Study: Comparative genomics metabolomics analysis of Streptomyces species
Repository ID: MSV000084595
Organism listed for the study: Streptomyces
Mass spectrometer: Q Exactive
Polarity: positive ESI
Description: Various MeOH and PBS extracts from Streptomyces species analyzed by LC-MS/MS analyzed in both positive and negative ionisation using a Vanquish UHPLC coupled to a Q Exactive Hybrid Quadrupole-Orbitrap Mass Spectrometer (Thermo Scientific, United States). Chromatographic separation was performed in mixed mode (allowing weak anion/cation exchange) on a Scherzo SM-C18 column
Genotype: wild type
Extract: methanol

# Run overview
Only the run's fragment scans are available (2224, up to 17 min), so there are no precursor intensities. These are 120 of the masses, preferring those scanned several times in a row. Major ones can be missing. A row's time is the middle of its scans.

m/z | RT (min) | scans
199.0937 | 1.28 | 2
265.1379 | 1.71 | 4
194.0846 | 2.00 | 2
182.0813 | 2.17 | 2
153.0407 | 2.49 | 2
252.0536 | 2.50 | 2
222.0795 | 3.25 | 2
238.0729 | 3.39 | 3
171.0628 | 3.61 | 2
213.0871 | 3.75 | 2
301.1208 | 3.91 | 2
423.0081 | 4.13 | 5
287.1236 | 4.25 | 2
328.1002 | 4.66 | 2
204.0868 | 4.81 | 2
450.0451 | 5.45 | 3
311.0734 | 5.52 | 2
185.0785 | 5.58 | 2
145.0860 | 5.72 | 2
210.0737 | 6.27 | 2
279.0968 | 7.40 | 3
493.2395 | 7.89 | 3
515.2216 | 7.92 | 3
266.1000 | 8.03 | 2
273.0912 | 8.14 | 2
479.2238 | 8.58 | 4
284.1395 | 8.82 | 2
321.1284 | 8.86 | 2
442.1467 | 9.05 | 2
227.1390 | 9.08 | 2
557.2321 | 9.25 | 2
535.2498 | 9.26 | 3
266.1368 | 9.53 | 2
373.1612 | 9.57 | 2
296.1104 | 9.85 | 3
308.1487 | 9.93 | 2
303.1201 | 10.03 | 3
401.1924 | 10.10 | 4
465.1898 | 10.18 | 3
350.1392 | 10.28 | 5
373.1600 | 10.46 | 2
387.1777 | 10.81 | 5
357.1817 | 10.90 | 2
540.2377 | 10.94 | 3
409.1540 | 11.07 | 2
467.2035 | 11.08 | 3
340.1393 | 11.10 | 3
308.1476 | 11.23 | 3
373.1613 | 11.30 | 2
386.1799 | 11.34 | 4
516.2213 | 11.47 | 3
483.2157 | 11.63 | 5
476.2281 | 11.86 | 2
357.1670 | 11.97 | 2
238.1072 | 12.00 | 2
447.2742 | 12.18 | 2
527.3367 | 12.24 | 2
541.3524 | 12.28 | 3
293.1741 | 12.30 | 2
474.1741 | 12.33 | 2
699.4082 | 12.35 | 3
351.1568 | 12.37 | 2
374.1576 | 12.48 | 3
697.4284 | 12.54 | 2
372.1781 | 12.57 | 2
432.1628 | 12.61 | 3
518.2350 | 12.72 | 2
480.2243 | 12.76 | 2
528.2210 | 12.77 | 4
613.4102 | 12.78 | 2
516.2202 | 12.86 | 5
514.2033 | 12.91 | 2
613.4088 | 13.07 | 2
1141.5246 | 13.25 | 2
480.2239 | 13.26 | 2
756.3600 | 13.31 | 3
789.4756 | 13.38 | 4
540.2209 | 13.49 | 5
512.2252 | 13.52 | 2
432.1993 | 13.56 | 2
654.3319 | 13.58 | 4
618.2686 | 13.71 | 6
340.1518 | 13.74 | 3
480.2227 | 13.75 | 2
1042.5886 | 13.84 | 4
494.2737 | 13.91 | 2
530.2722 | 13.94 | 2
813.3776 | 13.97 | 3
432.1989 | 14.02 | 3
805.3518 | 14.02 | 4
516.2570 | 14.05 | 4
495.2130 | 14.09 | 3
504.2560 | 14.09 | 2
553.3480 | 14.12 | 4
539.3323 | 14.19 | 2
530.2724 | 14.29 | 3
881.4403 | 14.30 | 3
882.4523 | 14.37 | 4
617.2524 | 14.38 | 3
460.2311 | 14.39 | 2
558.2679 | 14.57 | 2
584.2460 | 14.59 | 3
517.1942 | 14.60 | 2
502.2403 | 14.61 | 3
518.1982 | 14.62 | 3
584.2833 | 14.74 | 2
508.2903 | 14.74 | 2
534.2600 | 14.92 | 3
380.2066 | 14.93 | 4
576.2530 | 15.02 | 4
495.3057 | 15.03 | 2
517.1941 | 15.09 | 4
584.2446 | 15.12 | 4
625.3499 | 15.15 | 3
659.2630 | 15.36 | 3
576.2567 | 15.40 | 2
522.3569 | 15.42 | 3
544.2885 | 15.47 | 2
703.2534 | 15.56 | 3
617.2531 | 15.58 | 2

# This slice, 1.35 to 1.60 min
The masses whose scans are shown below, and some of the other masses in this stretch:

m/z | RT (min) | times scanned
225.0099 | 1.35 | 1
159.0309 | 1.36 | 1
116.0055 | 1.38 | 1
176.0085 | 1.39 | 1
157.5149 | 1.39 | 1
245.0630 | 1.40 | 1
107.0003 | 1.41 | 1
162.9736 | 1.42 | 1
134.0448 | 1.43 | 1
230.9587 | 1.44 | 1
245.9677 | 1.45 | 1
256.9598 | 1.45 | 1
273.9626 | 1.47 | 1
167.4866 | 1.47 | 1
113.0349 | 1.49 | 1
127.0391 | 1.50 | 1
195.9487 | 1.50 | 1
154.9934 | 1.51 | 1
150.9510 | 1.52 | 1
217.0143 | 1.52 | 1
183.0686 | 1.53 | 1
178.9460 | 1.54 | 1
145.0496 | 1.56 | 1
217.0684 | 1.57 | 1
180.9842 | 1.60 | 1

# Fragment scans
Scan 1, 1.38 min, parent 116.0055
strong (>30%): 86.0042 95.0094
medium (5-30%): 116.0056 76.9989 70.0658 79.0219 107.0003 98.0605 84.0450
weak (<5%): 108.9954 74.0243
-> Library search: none. No formula scored well.

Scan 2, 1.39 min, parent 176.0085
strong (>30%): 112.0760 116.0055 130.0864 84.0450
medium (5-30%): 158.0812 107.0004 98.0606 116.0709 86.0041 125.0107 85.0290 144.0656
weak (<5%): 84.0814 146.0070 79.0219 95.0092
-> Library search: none. No formula scored well.

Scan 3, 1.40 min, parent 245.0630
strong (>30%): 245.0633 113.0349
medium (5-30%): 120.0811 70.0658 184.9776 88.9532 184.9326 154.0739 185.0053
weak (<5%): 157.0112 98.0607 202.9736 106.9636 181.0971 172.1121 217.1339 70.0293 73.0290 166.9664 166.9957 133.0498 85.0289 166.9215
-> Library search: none. No formula scored well. Fragments with one fitting formula: 113.0349 C4H5N2O2+.

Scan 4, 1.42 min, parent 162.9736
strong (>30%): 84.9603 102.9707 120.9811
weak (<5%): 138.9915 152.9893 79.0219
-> Likely inorganic or metal-containing ion. (p = 0.80)

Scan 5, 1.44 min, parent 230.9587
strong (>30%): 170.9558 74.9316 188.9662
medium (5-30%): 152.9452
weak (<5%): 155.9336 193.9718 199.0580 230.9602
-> Likely inorganic or metal-containing ion. (p = 0.80)

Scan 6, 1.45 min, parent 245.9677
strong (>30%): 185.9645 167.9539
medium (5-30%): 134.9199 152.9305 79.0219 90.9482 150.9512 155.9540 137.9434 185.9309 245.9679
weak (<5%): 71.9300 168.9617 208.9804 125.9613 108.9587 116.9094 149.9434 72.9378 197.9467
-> Likely inorganic or metal-containing ion. (p = 0.80)

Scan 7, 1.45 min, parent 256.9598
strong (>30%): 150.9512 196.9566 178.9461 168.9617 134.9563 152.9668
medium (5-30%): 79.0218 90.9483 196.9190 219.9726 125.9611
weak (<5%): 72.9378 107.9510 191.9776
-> Likely inorganic or metal-containing ion. (p = 0.80)

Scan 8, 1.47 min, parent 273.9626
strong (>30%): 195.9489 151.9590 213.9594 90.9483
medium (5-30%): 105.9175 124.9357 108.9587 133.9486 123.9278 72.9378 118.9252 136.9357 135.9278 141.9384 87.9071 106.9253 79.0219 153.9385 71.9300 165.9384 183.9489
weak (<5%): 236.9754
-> Likely inorganic or metal-containing ion. (p = 0.80)

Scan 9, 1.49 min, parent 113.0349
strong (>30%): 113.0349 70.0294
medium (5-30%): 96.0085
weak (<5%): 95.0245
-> Likely Uracil, O=c1cc[nH]c(=O)[nH]1 (C4H4N2O2, [M+H]+). (p = 0.80). Class: Diazines.
Candidates for C4H4N2O2 [M+H]+, with the chance of each:
  80% Uracil, O=c1cc[nH]c(=O)[nH]1
  20% other
Fragment ions:
  m/z 70.0294 C3H4NO+
  m/z 95.0245 C4H3N2O+
  m/z 96.0085 C4H2NO2+
  m/z 113.0349 C4H5N2O2+ (precursor)

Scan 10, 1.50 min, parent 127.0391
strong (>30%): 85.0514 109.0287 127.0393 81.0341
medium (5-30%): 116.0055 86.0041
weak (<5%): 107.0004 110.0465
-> The ion is C6H7O3+.

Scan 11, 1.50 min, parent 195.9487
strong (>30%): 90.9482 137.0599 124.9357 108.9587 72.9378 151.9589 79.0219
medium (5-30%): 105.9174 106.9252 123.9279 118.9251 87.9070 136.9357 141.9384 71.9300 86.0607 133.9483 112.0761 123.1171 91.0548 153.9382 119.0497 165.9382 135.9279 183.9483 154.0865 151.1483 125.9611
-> Likely inorganic or metal-containing ion. (p = 0.80)

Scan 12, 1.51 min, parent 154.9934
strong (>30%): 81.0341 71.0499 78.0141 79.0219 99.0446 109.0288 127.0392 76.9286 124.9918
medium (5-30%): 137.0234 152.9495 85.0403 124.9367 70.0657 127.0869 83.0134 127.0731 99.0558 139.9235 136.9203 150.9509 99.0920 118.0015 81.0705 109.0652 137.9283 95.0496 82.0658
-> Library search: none. No formula scored well.

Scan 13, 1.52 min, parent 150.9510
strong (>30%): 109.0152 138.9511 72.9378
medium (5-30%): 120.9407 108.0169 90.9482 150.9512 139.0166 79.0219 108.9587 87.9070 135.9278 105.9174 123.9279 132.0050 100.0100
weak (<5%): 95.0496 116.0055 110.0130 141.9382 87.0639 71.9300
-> Probably not a sample metabolite as such: iron adduct ion, FeC2H7O2S+. (p = 0.96)

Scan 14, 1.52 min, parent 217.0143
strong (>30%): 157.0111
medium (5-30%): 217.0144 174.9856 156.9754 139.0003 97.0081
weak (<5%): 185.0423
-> Ion formula probably C6H10NaO5S+. The call may need more than this one scan. (p = 0.67).
Fragment ions:
  m/z 97.0081 C3H6NaS+
  m/z 139.0003 C4H4NaO4+
  m/z 157.0111 C4H6NaO5+
  m/z 217.0144 C6H10NaO5S+ (precursor)

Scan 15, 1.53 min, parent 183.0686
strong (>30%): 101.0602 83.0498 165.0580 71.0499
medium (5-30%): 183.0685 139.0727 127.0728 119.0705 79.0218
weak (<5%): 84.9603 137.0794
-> Ion formula probably C6H15O4S+. The call may need more than this one scan. (p = 0.84).
Fragment ions:
  m/z 71.0499 C4H7O+
  m/z 79.0218 C2H7OS+
  m/z 83.0498 C5H7O+
  m/z 101.0602 C5H9O2+
  m/z 119.0705 C5H11O3+
  m/z 165.0580 C6H13O3S+
  m/z 183.0685 C6H15O4S+ (precursor)

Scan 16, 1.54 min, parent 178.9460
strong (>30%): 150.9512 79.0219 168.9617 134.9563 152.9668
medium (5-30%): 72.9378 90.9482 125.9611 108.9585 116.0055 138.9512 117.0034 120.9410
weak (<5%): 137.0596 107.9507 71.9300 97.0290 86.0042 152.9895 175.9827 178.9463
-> Likely inorganic or metal-containing ion. (p = 0.80)

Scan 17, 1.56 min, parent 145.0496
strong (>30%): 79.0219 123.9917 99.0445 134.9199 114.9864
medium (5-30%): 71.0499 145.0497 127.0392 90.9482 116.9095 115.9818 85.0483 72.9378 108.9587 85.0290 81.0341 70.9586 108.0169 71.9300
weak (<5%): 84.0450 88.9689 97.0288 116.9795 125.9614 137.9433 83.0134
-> The ion is C6H9O4+. Much of the strong signal is not assigned to this ion.

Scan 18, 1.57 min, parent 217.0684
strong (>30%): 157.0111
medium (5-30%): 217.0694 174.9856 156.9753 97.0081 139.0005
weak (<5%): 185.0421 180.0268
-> Ion formula probably C7H14NaO6+. The call may need more than this one scan. (p = 0.62).
Fragment ions:
  m/z 157.0111 C4H6NaO5+
  m/z 217.0694 C7H14NaO6+ (precursor)

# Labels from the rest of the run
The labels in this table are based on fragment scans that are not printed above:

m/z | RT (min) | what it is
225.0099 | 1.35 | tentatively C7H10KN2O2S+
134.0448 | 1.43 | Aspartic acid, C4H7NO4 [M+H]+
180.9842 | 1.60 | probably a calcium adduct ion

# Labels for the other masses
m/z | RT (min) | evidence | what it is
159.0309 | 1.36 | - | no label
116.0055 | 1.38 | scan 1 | no label
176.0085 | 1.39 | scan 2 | no label
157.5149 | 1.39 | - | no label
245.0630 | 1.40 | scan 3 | no label
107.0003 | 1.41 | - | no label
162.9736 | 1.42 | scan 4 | probably an inorganic or metal-containing ion
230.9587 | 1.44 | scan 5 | probably an inorganic or metal-containing ion
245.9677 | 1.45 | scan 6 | probably an inorganic or metal-containing ion
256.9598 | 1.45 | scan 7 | probably an inorganic or metal-containing ion
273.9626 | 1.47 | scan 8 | probably an inorganic or metal-containing ion
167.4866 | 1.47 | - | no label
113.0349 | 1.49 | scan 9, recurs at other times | likely Uracil, C4H4N2O2 [M+H]+ (perhaps background, or a peak's tail)
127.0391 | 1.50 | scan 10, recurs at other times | probably C6H7O3+ (perhaps background, or a peak's tail)
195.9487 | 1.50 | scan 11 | probably an inorganic or metal-containing ion
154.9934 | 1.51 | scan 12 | no label
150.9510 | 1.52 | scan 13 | probably an iron adduct ion
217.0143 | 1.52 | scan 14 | tentatively C6H10NaO5S+
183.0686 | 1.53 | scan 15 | tentatively C6H15O4S+
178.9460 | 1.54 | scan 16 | probably an inorganic or metal-containing ion
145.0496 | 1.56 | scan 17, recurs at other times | probably C6H9O4+ (the spectrum may be mixed) (perhaps background, or a peak's tail)
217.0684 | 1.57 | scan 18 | tentatively C7H14NaO6+